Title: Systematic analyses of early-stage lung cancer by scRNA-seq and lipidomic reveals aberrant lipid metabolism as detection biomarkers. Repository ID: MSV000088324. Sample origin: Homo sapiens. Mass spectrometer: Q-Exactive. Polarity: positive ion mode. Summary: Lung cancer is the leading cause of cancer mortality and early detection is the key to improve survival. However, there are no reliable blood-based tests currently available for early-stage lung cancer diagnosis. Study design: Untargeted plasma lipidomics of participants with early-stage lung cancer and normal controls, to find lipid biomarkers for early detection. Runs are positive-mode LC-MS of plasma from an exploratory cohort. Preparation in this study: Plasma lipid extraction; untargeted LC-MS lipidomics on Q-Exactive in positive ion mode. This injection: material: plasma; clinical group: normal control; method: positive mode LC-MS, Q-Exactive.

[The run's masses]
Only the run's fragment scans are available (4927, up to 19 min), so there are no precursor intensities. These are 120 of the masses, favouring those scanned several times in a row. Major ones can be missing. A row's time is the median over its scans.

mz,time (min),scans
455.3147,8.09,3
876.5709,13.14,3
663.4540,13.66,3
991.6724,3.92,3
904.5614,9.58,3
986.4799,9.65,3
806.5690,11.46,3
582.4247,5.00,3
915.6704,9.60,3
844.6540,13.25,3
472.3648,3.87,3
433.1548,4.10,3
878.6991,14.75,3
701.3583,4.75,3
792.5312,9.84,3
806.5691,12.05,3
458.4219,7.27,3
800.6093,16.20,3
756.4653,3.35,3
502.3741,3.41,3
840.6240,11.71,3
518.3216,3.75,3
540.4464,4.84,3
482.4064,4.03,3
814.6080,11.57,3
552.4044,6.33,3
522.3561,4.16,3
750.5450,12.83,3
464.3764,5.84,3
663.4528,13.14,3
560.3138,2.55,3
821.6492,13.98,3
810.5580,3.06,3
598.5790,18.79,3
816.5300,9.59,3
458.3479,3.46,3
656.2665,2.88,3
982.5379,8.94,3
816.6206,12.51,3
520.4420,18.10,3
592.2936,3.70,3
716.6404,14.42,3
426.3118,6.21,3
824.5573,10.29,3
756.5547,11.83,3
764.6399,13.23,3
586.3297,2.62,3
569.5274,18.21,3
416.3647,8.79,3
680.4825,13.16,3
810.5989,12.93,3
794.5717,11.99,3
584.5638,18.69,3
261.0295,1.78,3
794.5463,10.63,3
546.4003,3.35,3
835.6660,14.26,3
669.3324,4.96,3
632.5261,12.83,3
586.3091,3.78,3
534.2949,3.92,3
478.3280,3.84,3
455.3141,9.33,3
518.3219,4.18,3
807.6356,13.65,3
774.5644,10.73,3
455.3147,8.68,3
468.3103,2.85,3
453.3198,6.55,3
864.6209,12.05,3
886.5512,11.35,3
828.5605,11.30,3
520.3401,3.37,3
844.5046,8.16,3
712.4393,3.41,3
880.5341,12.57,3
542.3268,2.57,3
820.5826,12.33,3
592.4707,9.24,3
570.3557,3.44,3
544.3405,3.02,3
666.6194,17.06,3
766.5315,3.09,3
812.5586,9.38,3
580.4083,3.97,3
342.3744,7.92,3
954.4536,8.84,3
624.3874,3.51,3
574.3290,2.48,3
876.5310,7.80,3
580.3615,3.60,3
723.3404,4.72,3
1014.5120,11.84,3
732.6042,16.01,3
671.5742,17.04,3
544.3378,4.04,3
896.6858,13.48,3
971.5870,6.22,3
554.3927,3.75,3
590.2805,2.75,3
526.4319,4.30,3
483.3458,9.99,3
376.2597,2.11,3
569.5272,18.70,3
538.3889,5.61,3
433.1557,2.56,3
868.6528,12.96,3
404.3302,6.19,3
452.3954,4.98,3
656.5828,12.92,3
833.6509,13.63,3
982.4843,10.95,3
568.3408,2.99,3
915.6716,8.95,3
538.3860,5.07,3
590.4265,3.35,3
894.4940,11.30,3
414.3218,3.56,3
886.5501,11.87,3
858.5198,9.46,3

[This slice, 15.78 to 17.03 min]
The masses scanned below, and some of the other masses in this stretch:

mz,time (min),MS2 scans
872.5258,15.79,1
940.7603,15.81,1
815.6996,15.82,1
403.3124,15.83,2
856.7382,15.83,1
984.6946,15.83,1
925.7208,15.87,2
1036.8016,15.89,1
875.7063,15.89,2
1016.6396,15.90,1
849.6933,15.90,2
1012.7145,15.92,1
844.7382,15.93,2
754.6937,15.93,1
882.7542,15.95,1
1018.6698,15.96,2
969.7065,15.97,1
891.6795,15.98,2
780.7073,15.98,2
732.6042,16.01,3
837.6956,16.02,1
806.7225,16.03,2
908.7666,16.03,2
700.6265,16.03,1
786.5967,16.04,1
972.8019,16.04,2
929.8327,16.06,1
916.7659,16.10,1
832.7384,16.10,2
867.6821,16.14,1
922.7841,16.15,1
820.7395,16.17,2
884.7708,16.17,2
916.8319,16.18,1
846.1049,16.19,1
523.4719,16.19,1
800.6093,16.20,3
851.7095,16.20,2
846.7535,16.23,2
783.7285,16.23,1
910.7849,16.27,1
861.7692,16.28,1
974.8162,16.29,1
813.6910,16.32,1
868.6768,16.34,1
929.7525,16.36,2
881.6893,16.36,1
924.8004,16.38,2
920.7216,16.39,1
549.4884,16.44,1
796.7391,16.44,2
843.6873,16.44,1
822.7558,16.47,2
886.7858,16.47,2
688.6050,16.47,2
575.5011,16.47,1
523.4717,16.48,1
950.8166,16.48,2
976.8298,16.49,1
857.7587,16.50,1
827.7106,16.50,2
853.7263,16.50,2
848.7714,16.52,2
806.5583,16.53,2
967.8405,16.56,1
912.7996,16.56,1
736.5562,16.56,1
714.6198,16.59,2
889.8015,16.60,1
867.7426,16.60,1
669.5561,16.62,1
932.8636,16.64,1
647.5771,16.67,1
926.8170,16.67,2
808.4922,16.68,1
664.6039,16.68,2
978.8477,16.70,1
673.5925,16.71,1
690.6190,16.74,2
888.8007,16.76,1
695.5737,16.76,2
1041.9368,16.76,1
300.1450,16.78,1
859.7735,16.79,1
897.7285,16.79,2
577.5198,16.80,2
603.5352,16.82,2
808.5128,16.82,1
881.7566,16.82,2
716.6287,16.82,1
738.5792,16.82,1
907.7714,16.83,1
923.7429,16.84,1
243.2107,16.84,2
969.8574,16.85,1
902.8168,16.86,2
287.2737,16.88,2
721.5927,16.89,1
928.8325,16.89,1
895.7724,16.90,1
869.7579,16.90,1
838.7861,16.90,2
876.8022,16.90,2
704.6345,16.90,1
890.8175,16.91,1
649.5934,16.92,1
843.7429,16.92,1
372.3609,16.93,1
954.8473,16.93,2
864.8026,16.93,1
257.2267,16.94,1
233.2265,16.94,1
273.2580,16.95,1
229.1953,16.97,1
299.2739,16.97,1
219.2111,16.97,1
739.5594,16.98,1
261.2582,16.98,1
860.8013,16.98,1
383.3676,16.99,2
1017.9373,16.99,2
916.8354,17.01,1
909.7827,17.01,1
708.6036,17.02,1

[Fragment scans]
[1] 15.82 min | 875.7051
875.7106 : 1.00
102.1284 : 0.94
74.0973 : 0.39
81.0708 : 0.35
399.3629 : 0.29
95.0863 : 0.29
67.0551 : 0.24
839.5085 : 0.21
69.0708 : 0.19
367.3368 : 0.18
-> Best ion formula, uncertain: C55H96NaO6+. Confidence 0.88. Likely class: Glycerolipids. A better scan would help confirm this.
Peak assignments:
  m/z 875.7106 C55H96NaO6+ precursor
  m/z 95.0863 C7H11+
  m/z 81.0708 C6H9+
  m/z 69.0708 C5H9+
  m/z 67.0551 C5H7+

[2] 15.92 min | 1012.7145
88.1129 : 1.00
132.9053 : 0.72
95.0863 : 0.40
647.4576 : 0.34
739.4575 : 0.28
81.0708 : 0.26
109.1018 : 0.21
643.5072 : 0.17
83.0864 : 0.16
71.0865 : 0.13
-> Fragments with one fitting formula: 109.1018 C8H13+, 95.0863 C7H11+, 88.1129 C5H14N+, 83.0864 C6H11+, 81.0708 C6H9+, 71.0865 C5H11+. No confident formula. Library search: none.

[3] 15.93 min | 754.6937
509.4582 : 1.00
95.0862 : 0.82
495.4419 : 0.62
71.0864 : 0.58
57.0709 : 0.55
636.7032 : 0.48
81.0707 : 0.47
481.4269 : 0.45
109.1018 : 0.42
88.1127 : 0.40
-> The ion is C46H92NO6+. Confidence 0.99.
Peak assignments:
  m/z 636.7032 C43H90NO+
  m/z 509.4582 C32H61O4+
  m/z 495.4419 C31H59O4+
  m/z 481.4269 C30H57O4+
  m/z 109.1018 C8H13+
  m/z 95.0862 C7H11+
  m/z 81.0707 C6H9+
  m/z 71.0864 C5H11+
  m/z 57.0709 C4H9+

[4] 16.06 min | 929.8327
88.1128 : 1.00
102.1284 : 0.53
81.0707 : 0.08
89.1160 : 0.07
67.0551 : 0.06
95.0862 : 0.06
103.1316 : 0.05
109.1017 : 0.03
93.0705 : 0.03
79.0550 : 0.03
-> Fragments with one fitting formula: 102.1284 C6H16N+, 95.0862 C7H11+, 88.1128 C5H14N+, 81.0707 C6H9+, 67.0551 C5H7+. No confident formula. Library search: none.

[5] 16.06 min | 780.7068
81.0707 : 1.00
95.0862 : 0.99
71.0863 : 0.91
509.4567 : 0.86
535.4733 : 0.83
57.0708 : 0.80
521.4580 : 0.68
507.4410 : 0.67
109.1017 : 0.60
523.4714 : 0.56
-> The ion is C48H94NO6+. Confidence 1.00. Likely class: Glycerolipids.
Peak assignments:
  m/z 535.4733 C34H63O4+
  m/z 523.4714 C33H63O4+
  m/z 521.4580 C33H61O4+
  m/z 509.4567 C32H61O4+
  m/z 507.4410 C32H59O4+
  m/z 109.1017 C8H13+
  m/z 95.0862 C7H11+
  m/z 81.0707 C6H9+
  m/z 71.0863 C5H11+
  m/z 57.0708 C4H9+

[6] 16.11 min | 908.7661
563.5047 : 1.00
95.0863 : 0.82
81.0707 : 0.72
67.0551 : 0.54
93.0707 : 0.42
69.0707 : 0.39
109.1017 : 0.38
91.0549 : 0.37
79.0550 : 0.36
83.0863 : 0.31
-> The ion is C58H102NO6+. Confidence 1.00. Likely class: Glycerolipids.
Peak assignments:
  m/z 563.5047 C36H67O4+
  m/z 109.1017 C8H13+
  m/z 95.0863 C7H11+
  m/z 93.0707 C7H9+
  m/z 91.0549 C7H7+
  m/z 83.0863 C6H11+
  m/z 81.0707 C6H9+
  m/z 79.0550 C6H7+
  m/z 69.0707 C5H9+
  m/z 67.0551 C5H7+

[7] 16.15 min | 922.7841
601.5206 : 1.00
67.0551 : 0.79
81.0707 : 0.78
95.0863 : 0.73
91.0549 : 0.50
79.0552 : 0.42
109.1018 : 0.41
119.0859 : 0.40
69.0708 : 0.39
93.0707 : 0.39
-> The ion is C59H104NO6+. Confidence 1.00. Likely class: Glycerolipids.
Peak assignments:
  m/z 601.5206 C39H69O4+
  m/z 119.0859 C9H11+
  m/z 109.1018 C8H13+
  m/z 95.0863 C7H11+
  m/z 93.0707 C7H9+
  m/z 91.0549 C7H7+
  m/z 81.0707 C6H9+
  m/z 79.0552 C6H7+
  m/z 69.0708 C5H9+
  m/z 67.0551 C5H7+

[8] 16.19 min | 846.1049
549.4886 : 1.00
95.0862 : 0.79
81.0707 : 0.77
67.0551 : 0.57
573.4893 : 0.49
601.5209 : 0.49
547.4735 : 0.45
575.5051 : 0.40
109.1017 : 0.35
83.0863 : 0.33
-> Fragments with one fitting formula: 109.1017 C8H13+, 95.0862 C7H11+, 83.0863 C6H11+, 81.0707 C6H9+, 67.0551 C5H7+. No confident formula. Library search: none.

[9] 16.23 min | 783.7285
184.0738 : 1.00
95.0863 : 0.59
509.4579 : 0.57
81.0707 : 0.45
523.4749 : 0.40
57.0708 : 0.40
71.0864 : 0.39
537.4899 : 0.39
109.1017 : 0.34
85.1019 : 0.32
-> Fragments with one fitting formula: 109.1017 C8H13+, 95.0863 C7H11+, 85.1019 C6H13+, 81.0707 C6H9+, 71.0864 C5H11+, 57.0708 C4H9+. No confident formula. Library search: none.

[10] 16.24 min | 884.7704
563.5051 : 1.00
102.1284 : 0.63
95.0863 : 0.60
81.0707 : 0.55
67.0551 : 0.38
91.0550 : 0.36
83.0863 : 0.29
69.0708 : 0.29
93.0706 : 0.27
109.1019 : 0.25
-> The ion is C56H102NO6+. Confidence 1.00. Likely class: Glycerolipids.
Peak assignments:
  m/z 563.5051 C36H67O4+
  m/z 109.1019 C8H13+
  m/z 95.0863 C7H11+
  m/z 93.0706 C7H9+
  m/z 91.0550 C7H7+
  m/z 83.0863 C6H11+
  m/z 81.0707 C6H9+
  m/z 69.0708 C5H9+
  m/z 67.0551 C5H7+

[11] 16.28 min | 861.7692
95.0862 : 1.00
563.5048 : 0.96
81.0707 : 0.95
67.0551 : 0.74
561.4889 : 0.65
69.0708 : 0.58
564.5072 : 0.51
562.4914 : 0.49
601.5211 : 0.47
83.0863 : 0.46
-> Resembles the [M+NH4]+ spectrum of TG 49:3 (m/z 832.7389); the precursor differs by +CH3N. Ion C53H101N2O6+, neutral C53H97NO6. Treat the relationship as a lead only.
Peak assignments:
  m/z 95.0862 C7H11+
  m/z 83.0863 C6H11+
  m/z 81.0707 C6H9+
  m/z 69.0708 C5H9+
  m/z 67.0551 C5H7+

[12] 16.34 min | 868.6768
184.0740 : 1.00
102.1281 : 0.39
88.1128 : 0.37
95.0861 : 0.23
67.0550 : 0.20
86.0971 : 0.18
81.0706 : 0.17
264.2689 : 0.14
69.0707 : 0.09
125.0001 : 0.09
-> Lipid: PC 42:3 (C50H94NO8P, [M+H]+). Only the total of carbons and double bonds is known.
Peak assignments:
  m/z 264.2689 C18H34N+
  m/z 184.0740 C5H15NO4P+
  m/z 125.0001 C2H6O4P+
  m/z 102.1281 C6H16N+
  m/z 95.0861 C7H11+
  m/z 88.1128 C5H14N+
  m/z 86.0971 C5H12N+
  m/z 81.0706 C6H9+
  m/z 69.0707 C5H9+
  m/z 67.0550 C5H7+

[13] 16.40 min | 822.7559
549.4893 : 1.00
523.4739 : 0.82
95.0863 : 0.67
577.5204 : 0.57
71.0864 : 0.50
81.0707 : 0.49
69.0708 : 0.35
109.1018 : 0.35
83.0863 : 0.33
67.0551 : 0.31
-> [M+NH4]+ of TG 48:1, C51H96O6 (rule-based lipid annotation).
Peak assignments:
  m/z 577.5204 C37H69O4+
  m/z 549.4893 C35H65O4+
  m/z 523.4739 C33H63O4+
  m/z 109.1018 C8H13+
  m/z 95.0863 C7H11+
  m/z 83.0863 C6H11+
  m/z 81.0707 C6H9+
  m/z 71.0864 C5H11+
  m/z 69.0708 C5H9+
  m/z 67.0551 C5H7+

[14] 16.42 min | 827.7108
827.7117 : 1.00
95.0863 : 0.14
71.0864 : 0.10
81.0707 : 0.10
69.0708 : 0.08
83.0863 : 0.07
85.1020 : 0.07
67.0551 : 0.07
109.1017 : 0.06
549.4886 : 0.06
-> Elutes with scan 13, and the two masses fit one molecule, C51H96O6, as [M+NH4]+ there and [M+Na]+ here. So this ion is probably C51H96NaO6+.
Peak assignments:
  m/z 827.7117 C51H96NaO6+ precursor
  m/z 109.1017 C8H13+
  m/z 95.0863 C7H11+
  m/z 85.1020 C6H13+
  m/z 83.0863 C6H11+
  m/z 81.0707 C6H9+
  m/z 71.0864 C5H11+
  m/z 69.0708 C5H9+
  m/z 67.0551 C5H7+

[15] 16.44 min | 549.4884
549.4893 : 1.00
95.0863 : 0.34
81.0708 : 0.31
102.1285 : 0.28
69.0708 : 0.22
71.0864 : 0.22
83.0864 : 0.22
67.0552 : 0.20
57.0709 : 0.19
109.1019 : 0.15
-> The ion is C35H65O4+. Confidence 1.00. Likely class: Glycerolipids.
Peak assignments:
  m/z 549.4893 C35H65O4+ precursor
  m/z 109.1019 C8H13+
  m/z 95.0863 C7H11+
  m/z 83.0864 C6H11+
  m/z 81.0708 C6H9+
  m/z 71.0864 C5H11+
  m/z 69.0708 C5H9+
  m/z 67.0552 C5H7+
  m/z 57.0709 C4H9+

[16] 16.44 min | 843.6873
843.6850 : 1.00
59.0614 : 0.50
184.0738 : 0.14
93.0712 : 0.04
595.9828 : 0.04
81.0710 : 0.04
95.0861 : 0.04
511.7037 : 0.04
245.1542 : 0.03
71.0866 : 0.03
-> Elutes with scan 13, and the two masses fit one molecule, C51H96O6, as [M+NH4]+ there and [M+K]+ here. That would make the ion C51H96KO6+.

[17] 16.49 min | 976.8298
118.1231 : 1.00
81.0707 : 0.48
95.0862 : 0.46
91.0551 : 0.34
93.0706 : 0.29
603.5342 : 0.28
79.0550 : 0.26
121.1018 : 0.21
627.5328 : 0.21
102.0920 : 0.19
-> The ion is C63H110NO6+. Confidence 0.98. Likely class: Glycerolipids.
Peak assignments:
  m/z 603.5342 C39H71O4+
  m/z 121.1018 C9H13+
  m/z 95.0862 C7H11+
  m/z 93.0706 C7H9+
  m/z 91.0551 C7H7+
  m/z 81.0707 C6H9+
  m/z 79.0550 C6H7+

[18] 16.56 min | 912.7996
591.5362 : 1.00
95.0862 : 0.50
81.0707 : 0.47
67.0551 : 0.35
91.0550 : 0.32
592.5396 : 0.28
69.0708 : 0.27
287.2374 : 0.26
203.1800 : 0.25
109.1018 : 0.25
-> triacylglycerol; TG 55:5; C58H102O6; [M+NH4]+.
Peak assignments:
  m/z 591.5362 C38H71O4+
  m/z 287.2374 C20H31O+
  m/z 203.1800 C15H23+
  m/z 109.1018 C8H13+
  m/z 95.0862 C7H11+
  m/z 91.0550 C7H7+
  m/z 81.0707 C6H9+
  m/z 69.0708 C5H9+
  m/z 67.0551 C5H7+

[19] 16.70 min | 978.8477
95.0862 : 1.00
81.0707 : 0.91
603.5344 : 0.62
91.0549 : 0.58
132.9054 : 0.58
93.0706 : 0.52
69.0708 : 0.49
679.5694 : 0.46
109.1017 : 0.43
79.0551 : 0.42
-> The ion is C63H112NO6+. Confidence 1.00. Likely class: Glycerolipids.
Peak assignments:
  m/z 679.5694 C45H75O4+
  m/z 603.5344 C39H71O4+
  m/z 109.1017 C8H13+
  m/z 95.0862 C7H11+
  m/z 93.0706 C7H9+
  m/z 91.0549 C7H7+
  m/z 81.0707 C6H9+
  m/z 79.0551 C6H7+
  m/z 69.0708 C5H9+

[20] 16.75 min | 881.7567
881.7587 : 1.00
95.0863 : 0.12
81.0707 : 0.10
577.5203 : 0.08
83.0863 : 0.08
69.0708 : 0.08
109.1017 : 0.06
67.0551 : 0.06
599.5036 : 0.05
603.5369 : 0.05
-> Ion C55H102NaO6+, likely [M+Na]+ of C55H102O6; structure open. Confidence 0.88.
Peak assignments:
  m/z 881.7587 C55H102NaO6+ precursor
  m/z 109.1017 C8H13+
  m/z 95.0863 C7H11+
  m/z 83.0863 C6H11+
  m/z 81.0707 C6H9+
  m/z 69.0708 C5H9+
  m/z 67.0551 C5H7+

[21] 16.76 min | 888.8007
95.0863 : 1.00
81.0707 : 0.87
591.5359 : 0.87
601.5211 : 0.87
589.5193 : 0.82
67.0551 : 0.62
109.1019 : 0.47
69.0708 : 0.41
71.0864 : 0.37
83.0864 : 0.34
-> The ion is C56H106NO6+. Confidence 1.00. Likely class: Glycerolipids.
Peak assignments:
  m/z 601.5211 C39H69O4+
  m/z 591.5359 C38H71O4+
  m/z 589.5193 C38H69O4+
  m/z 109.1019 C8H13+
  m/z 95.0863 C7H11+
  m/z 83.0864 C6H11+
  m/z 81.0707 C6H9+
  m/z 71.0864 C5H11+
  m/z 69.0708 C5H9+
  m/z 67.0551 C5H7+

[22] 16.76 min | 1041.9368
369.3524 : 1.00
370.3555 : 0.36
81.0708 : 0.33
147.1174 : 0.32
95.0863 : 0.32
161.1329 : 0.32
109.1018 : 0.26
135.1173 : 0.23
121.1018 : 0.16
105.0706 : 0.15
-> Fragments with one fitting formula: 147.1174 C11H15+, 135.1173 C10H15+, 121.1018 C9H13+, 109.1018 C8H13+, 105.0706 C8H9+, 95.0863 C7H11+, 81.0708 C6H9+. No confident formula. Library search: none.

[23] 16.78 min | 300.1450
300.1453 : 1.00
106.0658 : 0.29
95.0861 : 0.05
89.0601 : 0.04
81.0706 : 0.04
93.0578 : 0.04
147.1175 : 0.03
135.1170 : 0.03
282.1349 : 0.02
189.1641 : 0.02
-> Ranked ion formulas (unconfirmed): C14H22NO6+, score 0.88. If right, neutral C14H21NO6, [M+H]+. Assuming C14H22NO6+: fragment formulas: 282.1349 C14H20NO5+, 147.1175 C11H15+, 135.1170 C10H15+, 106.0658 C7H8N+, 95.0861 C7H11+, 89.0601 C4H9O2+, 81.0706 C6H9+. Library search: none.

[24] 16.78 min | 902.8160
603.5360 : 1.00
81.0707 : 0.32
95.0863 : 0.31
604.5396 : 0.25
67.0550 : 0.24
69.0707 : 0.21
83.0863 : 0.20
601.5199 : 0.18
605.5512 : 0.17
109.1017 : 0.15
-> Lipid: TG 54:3 (C57H104O6, [M+NH4]+). Sum composition; the individual chains are not resolved.
Peak assignments:
  m/z 605.5512 C39H73O4+
  m/z 603.5360 C39H71O4+
  m/z 601.5199 C39H69O4+
  m/z 109.1017 C8H13+
  m/z 95.0863 C7H11+
  m/z 83.0863 C6H11+
  m/z 81.0707 C6H9+
  m/z 69.0707 C5H9+
  m/z 67.0550 C5H7+

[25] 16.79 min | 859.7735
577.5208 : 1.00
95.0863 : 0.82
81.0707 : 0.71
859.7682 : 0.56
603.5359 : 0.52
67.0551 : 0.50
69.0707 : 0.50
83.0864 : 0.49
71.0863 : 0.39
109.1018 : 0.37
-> Appears at about the same time as scan 20, and the two masses fit one molecule, C55H102O6, as [M+Na]+ there and [M+H]+ here. Going by this scan only: Fragments with one fitting formula: 109.1018 C8H13+, 95.0863 C7H11+, 83.0864 C6H11+, 81.0707 C6H9+, 71.0863 C5H11+, 69.0707 C5H9+, 67.0551 C5H7+. No confident formula. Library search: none.

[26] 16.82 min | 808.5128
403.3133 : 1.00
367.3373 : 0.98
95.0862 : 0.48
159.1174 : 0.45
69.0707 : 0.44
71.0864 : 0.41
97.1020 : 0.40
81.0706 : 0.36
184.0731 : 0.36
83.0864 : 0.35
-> Fragments with one fitting formula: 159.1174 C12H15+, 97.1020 C7H13+, 95.0862 C7H11+, 83.0864 C6H11+, 81.0706 C6H9+, 71.0864 C5H11+, 69.0707 C5H9+. No confident formula. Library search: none.

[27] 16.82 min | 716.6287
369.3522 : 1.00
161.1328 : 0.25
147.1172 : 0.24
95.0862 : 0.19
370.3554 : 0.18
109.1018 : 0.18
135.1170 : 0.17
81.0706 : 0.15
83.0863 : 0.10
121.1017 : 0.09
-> Tentatively the lipid CE 22:5 (C49H78O2, [M+NH4]+). Confidence 0.66.
Peak assignments:
  m/z 369.3522 C27H45+
  m/z 161.1328 C12H17+
  m/z 147.1172 C11H15+
  m/z 135.1170 C10H15+
  m/z 121.1017 C9H13+
  m/z 109.1018 C8H13+
  m/z 95.0862 C7H11+
  m/z 83.0863 C6H11+
  m/z 81.0706 C6H9+

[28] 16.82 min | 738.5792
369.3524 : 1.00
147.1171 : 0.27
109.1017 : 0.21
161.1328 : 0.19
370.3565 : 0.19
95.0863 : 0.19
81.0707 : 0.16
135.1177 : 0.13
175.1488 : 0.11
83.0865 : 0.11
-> Fragments with one fitting formula: 135.1177 C10H15+, 109.1017 C8H13+, 95.0863 C7H11+, 83.0865 C6H11+, 81.0707 C6H9+. No confident formula. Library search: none.

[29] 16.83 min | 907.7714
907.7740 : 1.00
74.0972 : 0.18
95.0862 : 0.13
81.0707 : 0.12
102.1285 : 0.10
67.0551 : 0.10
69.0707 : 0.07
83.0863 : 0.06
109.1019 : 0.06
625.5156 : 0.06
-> Appears at about the same time as scan 24, and together they fit one molecule, C57H104O6, as [M+NH4]+ there and [M+Na]+ here. So this ion is probably C57H104NaO6+.
Peak assignments:
  m/z 907.7740 C57H104NaO6+ precursor
  m/z 625.5156 C39H70NaO4+
  m/z 109.1019 C8H13+
  m/z 95.0862 C7H11+
  m/z 83.0863 C6H11+
  m/z 81.0707 C6H9+
  m/z 69.0707 C5H9+
  m/z 67.0551 C5H7+

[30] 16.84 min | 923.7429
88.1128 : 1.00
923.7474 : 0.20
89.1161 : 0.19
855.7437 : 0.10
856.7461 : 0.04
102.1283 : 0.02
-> Appears at about the same time as scan 24, and the two masses fit one molecule, C57H104O6, as [M+NH4]+ there and [M+K]+ here. That would make the ion C57H104KO6+.

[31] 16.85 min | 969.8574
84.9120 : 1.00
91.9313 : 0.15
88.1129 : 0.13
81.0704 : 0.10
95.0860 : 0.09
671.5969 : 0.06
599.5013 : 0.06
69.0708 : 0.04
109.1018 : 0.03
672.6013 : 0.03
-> The ion is C61H113N2O6+. This ion alone may not settle the call. Much of the strong signal is not assigned to this ion.

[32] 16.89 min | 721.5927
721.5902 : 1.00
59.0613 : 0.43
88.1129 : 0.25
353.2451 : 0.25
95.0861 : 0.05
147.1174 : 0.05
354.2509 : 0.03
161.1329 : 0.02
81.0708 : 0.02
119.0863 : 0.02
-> Best ion formula, uncertain: C49H78NaO2+.

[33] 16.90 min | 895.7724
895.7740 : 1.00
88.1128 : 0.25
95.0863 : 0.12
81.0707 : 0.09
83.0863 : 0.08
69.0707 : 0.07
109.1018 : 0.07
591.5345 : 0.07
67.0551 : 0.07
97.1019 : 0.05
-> Best ion formula, uncertain: C56H104NaO6+. Confidence 0.88. Likely class: Glycerolipids.
Peak assignments:
  m/z 895.7740 C56H104NaO6+ precursor
  m/z 109.1018 C8H13+
  m/z 97.1019 C7H13+
  m/z 95.0863 C7H11+
  m/z 83.0863 C6H11+
  m/z 81.0707 C6H9+
  m/z 69.0707 C5H9+
  m/z 67.0551 C5H7+

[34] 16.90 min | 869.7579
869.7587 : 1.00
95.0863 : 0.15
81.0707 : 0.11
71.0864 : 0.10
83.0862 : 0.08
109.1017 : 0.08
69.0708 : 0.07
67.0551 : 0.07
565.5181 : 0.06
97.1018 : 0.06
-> Ion C54H102NaO6+, likely [M+Na]+ of C54H102O6; structure open. Confidence 0.79. Likely class: Glycerolipids.
Peak assignments:
  m/z 869.7587 C54H102NaO6+ precursor
  m/z 109.1017 C8H13+
  m/z 97.1018 C7H13+
  m/z 95.0863 C7H11+
  m/z 83.0862 C6H11+
  m/z 81.0707 C6H9+
  m/z 71.0864 C5H11+
  m/z 69.0708 C5H9+
  m/z 67.0551 C5H7+

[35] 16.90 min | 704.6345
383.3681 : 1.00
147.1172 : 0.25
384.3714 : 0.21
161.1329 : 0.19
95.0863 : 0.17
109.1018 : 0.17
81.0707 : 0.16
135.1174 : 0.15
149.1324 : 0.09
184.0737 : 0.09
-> Ion C48H82NO2+, likely [M+NH4]+ of C48H78O2; structure open. Confidence 0.99. Likely class: Steroids and steroid derivatives.
Ranked candidates for C48H78O2 [M+NH4]+:
  CCCCCC=CCC=CCC=CCCCCCCC(=O)OC1CCC2(C)C(=CCC3C2CCC2(C)C(C(C)C=CC(C)C(C)C)CCC32)C1 (11%)
  CCC=CCC=CCC=CCC=CCCCCCC(=O)OC1CCC2(C)C(=CCC3C2CCC2(C)C(C(C)CCC(CC)C(C)C)CCC32)C1 (4%)
  not listed (85%)
Peak assignments:
  m/z 383.3681 C28H47+
  m/z 161.1329 C12H17+
  m/z 149.1324 C11H17+
  m/z 147.1172 C11H15+
  m/z 135.1174 C10H15+
  m/z 109.1018 C8H13+
  m/z 95.0863 C7H11+
  m/z 81.0707 C6H9+

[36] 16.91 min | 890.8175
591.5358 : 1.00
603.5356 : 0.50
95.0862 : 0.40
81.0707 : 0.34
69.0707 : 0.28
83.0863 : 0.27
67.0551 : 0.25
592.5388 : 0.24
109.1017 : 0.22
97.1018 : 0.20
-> [M+NH4]+ of TG 53:2, C56H104O6 (rule-based lipid annotation).
Peak assignments:
  m/z 603.5356 C39H71O4+
  m/z 591.5358 C38H71O4+
  m/z 109.1017 C8H13+
  m/z 97.1018 C7H13+
  m/z 95.0862 C7H11+
  m/z 83.0863 C6H11+
  m/z 81.0707 C6H9+
  m/z 69.0707 C5H9+
  m/z 67.0551 C5H7+

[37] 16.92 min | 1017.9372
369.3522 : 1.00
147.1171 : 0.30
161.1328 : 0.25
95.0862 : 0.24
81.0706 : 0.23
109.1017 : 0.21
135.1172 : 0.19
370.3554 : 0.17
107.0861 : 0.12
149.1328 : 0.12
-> Fragments with one fitting formula: 109.1017 C8H13+, 107.0861 C8H11+, 95.0862 C7H11+, 81.0706 C6H9+. No confident formula. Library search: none.

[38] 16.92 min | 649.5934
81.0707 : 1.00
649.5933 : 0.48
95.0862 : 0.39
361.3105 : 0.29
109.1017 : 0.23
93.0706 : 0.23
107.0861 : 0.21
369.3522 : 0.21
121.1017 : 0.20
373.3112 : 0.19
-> Tentatively the lipid CE 18:2 (C45H76O2, [M+H]+). Confidence 0.54.
Peak assignments:
  m/z 649.5933 C45H77O2+ precursor
  m/z 373.3112 C25H41O2+
  m/z 369.3522 C27H45+
  m/z 361.3105 C24H41O2+
  m/z 121.1017 C9H13+
  m/z 109.1017 C8H13+
  m/z 107.0861 C8H11+
  m/z 95.0862 C7H11+
  m/z 93.0706 C7H9+
  m/z 81.0707 C6H9+

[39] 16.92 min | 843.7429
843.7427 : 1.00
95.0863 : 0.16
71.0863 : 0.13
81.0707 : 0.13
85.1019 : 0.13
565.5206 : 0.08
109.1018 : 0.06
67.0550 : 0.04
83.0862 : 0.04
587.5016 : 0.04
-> Best ion formula, uncertain: C52H100NaO6+.
Peak assignments:
  m/z 843.7427 C52H100NaO6+ precursor
  m/z 587.5016 C36H68NaO4+
  m/z 109.1018 C8H13+
  m/z 95.0863 C7H11+
  m/z 85.1019 C6H13+
  m/z 83.0862 C6H11+
  m/z 81.0707 C6H9+
  m/z 71.0863 C5H11+
  m/z 67.0550 C5H7+

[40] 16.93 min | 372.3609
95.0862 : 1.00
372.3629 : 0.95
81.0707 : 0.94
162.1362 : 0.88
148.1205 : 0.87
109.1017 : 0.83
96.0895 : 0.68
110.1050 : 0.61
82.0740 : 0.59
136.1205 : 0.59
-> Fragments with one fitting formula: 109.1017 C8H13+, 95.0862 C7H11+, 81.0707 C6H9+. No confident formula. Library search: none.

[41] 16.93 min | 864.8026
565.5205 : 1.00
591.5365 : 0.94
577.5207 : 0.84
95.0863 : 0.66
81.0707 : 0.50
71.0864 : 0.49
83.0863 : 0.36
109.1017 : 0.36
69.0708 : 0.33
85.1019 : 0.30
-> Comes out with scan 34, and together they fit one molecule, C54H102O6, as [M+Na]+ there and [M+NH4]+ here. Level 3: TG 51:1 | C54H102O6 | [M+NH4]+.
Peak assignments:
  m/z 591.5365 C38H71O4+
  m/z 577.5207 C37H69O4+
  m/z 565.5205 C36H69O4+
  m/z 109.1017 C8H13+
  m/z 95.0863 C7H11+
  m/z 85.1019 C6H13+
  m/z 83.0863 C6H11+
  m/z 81.0707 C6H9+
  m/z 71.0864 C5H11+
  m/z 69.0708 C5H9+

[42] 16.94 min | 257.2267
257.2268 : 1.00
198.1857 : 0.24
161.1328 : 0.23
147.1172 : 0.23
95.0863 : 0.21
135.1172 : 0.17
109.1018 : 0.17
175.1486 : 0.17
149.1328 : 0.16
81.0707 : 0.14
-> The ion is C19H29+. Confidence 1.00. Likely class: Steroids and steroid derivatives.
Ranked candidates:
  Androstane-3,17-diol, CC12CCC3C(CCC4CC(O)CCC43C)C1CCC2O as [M+H-2H2O]+ (17%)
  CC12CCCC1C1CC=C3CC(O)CCC3(C)C1CC2 as [M+H-H2O]+ (9%)
  CC12CCCC=C1CCC1C2CCC2(C)C(O)CCC12 as [M+H-H2O]+ (9%)
  not listed (65%)
Peak assignments:
  m/z 257.2268 C19H29+ precursor
  m/z 175.1486 C13H19+ (loss of C6H10)
  m/z 161.1328 C12H17+ (loss of C7H12)
  m/z 149.1328 C11H17+
  m/z 147.1172 C11H15+
  m/z 135.1172 C10H15+
  m/z 109.1018 C8H13+
  m/z 95.0863 C7H11+
  m/z 81.0707 C6H9+

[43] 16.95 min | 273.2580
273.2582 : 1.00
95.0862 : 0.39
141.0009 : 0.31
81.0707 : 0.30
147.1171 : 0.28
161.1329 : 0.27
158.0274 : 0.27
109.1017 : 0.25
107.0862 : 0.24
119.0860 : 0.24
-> Best ion formula, uncertain: C20H33+. Confidence 0.74.
Peak assignments:
  m/z 273.2582 C20H33+ precursor
  m/z 161.1329 C12H17+
  m/z 147.1171 C11H15+
  m/z 119.0860 C9H11+
  m/z 109.1017 C8H13+
  m/z 107.0862 C8H11+
  m/z 95.0862 C7H11+
  m/z 81.0707 C6H9+

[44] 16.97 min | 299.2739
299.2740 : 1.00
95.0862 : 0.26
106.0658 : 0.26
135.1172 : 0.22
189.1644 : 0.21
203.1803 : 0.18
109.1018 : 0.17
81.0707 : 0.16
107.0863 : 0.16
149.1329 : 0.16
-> The ion is C22H35+. Confidence 0.98.
Peak assignments:
  m/z 299.2740 C22H35+ precursor
  m/z 203.1803 C15H23+ (loss of C7H12)
  m/z 189.1644 C14H21+
  m/z 149.1329 C11H17+
  m/z 135.1172 C10H15+
  m/z 109.1018 C8H13+
  m/z 107.0863 C8H11+
  m/z 95.0862 C7H11+
  m/z 81.0707 C6H9+

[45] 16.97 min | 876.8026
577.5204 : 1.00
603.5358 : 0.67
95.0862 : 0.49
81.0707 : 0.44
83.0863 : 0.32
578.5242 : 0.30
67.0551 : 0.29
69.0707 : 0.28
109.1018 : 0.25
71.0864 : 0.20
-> This mass peaks at the same time as that of scan 20, and the two masses fit one molecule, C55H102O6, as [M+Na]+ there and [M+NH4]+ here. Lipid: TG 52:2 (C55H102O6, [M+NH4]+).
Peak assignments:
  m/z 603.5358 C39H71O4+
  m/z 577.5204 C37H69O4+
  m/z 109.1018 C8H13+
  m/z 95.0862 C7H11+
  m/z 83.0863 C6H11+
  m/z 81.0707 C6H9+
  m/z 71.0864 C5H11+
  m/z 69.0707 C5H9+
  m/z 67.0551 C5H7+

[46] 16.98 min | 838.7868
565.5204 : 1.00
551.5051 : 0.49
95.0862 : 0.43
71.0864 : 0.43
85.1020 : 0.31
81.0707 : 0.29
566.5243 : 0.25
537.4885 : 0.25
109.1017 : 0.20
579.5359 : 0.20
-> Lipid: TG 49:0 (C52H100O6, [M+NH4]+).
Peak assignments:
  m/z 579.5359 C37H71O4+
  m/z 565.5204 C36H69O4+
  m/z 551.5051 C35H67O4+
  m/z 537.4885 C34H65O4+
  m/z 109.1017 C8H13+
  m/z 95.0862 C7H11+
  m/z 85.1020 C6H13+
  m/z 81.0707 C6H9+
  m/z 71.0864 C5H11+

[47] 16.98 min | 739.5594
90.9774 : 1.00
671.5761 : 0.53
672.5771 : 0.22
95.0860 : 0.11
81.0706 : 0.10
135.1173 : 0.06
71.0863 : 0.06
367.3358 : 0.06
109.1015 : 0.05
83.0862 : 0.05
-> Fragments with one fitting formula: 135.1173 C10H15+, 109.1015 C8H13+, 95.0860 C7H11+, 83.0862 C6H11+, 81.0706 C6H9+, 71.0863 C5H11+. No confident formula. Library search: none.

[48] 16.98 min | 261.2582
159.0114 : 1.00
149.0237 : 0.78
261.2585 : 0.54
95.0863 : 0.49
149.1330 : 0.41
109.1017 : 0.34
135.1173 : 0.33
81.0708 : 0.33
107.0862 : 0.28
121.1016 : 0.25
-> Best ion formula, uncertain: C19H33+. Confidence 0.76.
Peak assignments:
  m/z 261.2585 C19H33+ precursor
  m/z 149.1330 C11H17+
  m/z 135.1173 C10H15+
  m/z 121.1016 C9H13+
  m/z 109.1017 C8H13+
  m/z 107.0862 C8H11+
  m/z 95.0863 C7H11+
  m/z 81.0708 C6H9+

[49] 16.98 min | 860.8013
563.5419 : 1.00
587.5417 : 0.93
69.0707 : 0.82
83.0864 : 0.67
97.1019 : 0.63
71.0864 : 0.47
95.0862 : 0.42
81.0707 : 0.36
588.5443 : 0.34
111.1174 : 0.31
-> The ion is C55H106NO5+. Confidence 0.99. Likely class: Glycerolipids.
Peak assignments:
  m/z 587.5417 C39H71O3+
  m/z 563.5419 C37H71O3+
  m/z 111.1174 C8H15+
  m/z 97.1019 C7H13+
  m/z 95.0862 C7H11+
  m/z 83.0864 C6H11+
  m/z 81.0707 C6H9+
  m/z 71.0864 C5H11+
  m/z 69.0707 C5H9+

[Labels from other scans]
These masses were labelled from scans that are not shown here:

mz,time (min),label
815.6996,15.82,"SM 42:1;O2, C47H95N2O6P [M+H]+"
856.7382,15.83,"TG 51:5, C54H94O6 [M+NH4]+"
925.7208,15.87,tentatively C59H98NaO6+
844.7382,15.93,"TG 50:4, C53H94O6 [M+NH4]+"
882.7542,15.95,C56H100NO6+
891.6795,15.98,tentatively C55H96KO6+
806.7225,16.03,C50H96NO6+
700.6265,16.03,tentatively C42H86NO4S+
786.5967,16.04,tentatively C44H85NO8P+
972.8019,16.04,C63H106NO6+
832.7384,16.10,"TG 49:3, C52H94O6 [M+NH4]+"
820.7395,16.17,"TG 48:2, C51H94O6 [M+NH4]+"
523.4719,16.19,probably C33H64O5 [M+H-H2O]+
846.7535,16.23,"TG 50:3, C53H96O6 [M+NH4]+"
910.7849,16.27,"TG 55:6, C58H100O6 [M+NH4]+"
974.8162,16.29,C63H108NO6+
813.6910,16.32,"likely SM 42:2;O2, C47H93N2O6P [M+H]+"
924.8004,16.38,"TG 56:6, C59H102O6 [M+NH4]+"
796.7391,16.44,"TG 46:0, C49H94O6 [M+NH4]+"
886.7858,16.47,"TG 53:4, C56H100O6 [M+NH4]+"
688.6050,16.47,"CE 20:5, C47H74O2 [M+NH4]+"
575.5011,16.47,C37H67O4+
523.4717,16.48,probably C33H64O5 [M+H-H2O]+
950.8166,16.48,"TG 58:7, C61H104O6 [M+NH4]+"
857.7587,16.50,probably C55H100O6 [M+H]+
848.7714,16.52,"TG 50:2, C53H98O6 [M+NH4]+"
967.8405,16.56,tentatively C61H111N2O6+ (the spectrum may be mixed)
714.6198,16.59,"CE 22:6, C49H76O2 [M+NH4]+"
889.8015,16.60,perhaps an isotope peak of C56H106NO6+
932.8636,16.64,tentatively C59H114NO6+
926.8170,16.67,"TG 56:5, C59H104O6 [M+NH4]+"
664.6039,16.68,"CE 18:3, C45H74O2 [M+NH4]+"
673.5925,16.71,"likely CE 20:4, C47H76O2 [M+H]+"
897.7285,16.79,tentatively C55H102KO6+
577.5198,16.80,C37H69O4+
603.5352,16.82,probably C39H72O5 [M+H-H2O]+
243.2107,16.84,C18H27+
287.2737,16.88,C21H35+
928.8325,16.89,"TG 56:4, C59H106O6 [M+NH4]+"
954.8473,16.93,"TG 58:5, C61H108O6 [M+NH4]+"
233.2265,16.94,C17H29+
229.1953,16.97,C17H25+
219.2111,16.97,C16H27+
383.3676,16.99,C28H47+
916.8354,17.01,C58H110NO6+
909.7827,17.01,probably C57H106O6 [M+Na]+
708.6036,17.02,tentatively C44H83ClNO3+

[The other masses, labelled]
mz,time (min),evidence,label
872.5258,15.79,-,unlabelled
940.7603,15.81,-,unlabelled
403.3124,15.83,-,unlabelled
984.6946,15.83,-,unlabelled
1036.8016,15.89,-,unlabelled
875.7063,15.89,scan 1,tentatively C55H96NaO6+
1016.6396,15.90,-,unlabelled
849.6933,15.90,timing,probably [M+Na]+ of the molecule that gives 844.7382 (TG 50:4)
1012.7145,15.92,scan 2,unlabelled
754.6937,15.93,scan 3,C46H92NO6+
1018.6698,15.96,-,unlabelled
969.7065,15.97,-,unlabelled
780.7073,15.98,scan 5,C48H94NO6+
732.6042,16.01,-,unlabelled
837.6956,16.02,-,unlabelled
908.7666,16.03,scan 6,C58H102NO6+
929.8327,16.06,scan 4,unlabelled
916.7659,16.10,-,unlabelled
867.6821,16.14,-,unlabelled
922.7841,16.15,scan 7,C59H104NO6+
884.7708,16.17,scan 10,C56H102NO6+
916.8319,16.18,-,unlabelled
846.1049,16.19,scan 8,unlabelled
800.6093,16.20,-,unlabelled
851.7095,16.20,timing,probably [M+Na]+ of the molecule that gives 846.7535 (TG 50:3)
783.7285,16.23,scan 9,unlabelled
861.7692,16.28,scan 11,probably C53H97NO6 [M+NH4]+
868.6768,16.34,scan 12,"PC 42:3, C50H94NO8P [M+H]+"
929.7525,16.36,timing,probably [M+Na]+ of the molecule that gives 924.8004 (TG 56:6)
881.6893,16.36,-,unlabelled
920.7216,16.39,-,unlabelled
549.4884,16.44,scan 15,C35H65O4+
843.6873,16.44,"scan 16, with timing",probably [M+K]+ of the molecule that gives 822.7558 (TG 48:1)
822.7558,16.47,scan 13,"TG 48:1, C51H96O6 [M+NH4]+"
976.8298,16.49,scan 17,C63H110NO6+
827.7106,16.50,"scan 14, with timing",probably [M+Na]+ of the molecule that gives 822.7558 (TG 48:1)
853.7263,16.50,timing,probably [M+Na]+ of the molecule that gives 848.7714 (TG 50:2)
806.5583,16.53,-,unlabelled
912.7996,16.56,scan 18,"TG 55:5, C58H102O6 [M+NH4]+"
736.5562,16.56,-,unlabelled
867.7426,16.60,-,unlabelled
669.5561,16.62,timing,probably [M+Na]+ of the molecule that gives 664.6039 (CE 18:3)
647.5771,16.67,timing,probably [M+H]+ of the molecule that gives 664.6039 (CE 18:3)
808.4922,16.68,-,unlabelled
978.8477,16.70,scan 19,C63H112NO6+
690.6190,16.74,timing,probably [M+NH4]+ of the molecule that gives 673.5925 (likely CE 20:4)
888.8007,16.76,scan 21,C56H106NO6+
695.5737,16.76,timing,probably [M+Na]+ of the molecule that gives 673.5925 (likely CE 20:4)
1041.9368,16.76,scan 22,unlabelled
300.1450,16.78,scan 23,unlabelled
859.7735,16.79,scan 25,unlabelled
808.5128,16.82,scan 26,unlabelled
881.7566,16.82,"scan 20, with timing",probably [M+Na]+ of the molecule that gives 876.8022 (TG 52:2)
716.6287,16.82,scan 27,"tentatively CE 22:5, C49H78O2 [M+NH4]+"
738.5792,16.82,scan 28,unlabelled
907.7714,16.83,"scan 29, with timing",probably [M+Na]+ of the molecule that gives 902.8168 (TG 54:3)
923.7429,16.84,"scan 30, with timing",probably [M+K]+ of the molecule that gives 902.8168 (TG 54:3)
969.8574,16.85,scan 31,probably C61H113N2O6+ (the spectrum may be mixed)
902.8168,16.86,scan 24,"TG 54:3, C57H104O6 [M+NH4]+"
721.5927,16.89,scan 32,tentatively C49H78NaO2+
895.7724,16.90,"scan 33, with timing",probably [M+Na]+ of the molecule that gives 890.8175 (TG 53:2)
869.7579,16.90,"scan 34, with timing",probably [M+Na]+ of the molecule that gives 864.8026 (TG 51:1)
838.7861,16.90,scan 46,"TG 49:0, C52H100O6 [M+NH4]+"
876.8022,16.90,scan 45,"TG 52:2, C55H102O6 [M+NH4]+"
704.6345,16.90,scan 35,probably C48H78O2 [M+NH4]+
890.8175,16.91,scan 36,"TG 53:2, C56H104O6 [M+NH4]+"
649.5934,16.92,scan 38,"tentatively CE 18:2, C45H76O2 [M+H]+"
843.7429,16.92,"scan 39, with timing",probably [M+Na]+ of the molecule that gives 838.7861 (TG 49:0)
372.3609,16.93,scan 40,unlabelled
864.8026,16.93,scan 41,"TG 51:1, C54H102O6 [M+NH4]+"
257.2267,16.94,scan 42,C19H29+
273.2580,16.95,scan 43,tentatively C20H33+
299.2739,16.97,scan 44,C22H35+
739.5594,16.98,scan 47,unlabelled
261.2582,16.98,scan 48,tentatively C19H33+
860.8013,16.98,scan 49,C55H106NO5+
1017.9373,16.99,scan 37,unlabelled

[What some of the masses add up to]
- At 15.93 min, 2 masses probably come from one molecule, TG 50:4 (C53H94O6): 844.7382 [M+NH4]+ and 849.6933 [M+Na]+.
- At 16.23 min, 2 masses probably come from one molecule, TG 50:3 (C53H96O6): 846.7535 [M+NH4]+ and 851.7095 [M+Na]+.
- At 16.38 min, 2 masses probably come from one molecule, TG 56:6 (C59H102O6): 924.8004 [M+NH4]+ and 929.7525 [M+Na]+.
- At 16.47 min, 3 masses probably come from one molecule, TG 48:1 (C51H96O6): 822.7558 [M+NH4]+, 827.7106 [M+Na]+ and 843.6873 [M+K]+.
- At 16.52 min, 2 masses probably come from one molecule, TG 50:2 (C53H98O6): 848.7714 [M+NH4]+ and 853.7263 [M+Na]+.
- At 16.68 min, 3 masses probably come from one molecule, CE 18:3 (C45H74O2): 664.6039 [M+NH4]+, 647.5771 [M+H]+ and 669.5561 [M+Na]+.
- At 16.71 min, 3 masses probably come from one molecule, likely CE 20:4 (C47H76O2): 673.5925 [M+H]+, 695.5737 [M+Na]+ and 690.6190 [M+NH4]+.
- At 16.86 min, 3 masses probably come from one molecule, TG 54:3 (C57H104O6): 902.8168 [M+NH4]+, 907.7714 [M+Na]+ and 923.7429 [M+K]+.
- At 16.90 min, 2 masses probably come from one molecule, TG 49:0 (C52H100O6): 838.7861 [M+NH4]+ and 843.7429 [M+Na]+.
- At 16.90 min, 2 masses probably come from one molecule, TG 52:2 (C55H102O6): 876.8022 [M+NH4]+ and 881.7566 [M+Na]+.
- At 16.91 min, 2 masses probably come from one molecule, TG 53:2 (C56H104O6): 890.8175 [M+NH4]+ and 895.7724 [M+Na]+.
- At 16.93 min, 2 masses probably come from one molecule, TG 51:1 (C54H102O6): 864.8026 [M+NH4]+ and 869.7579 [M+Na]+.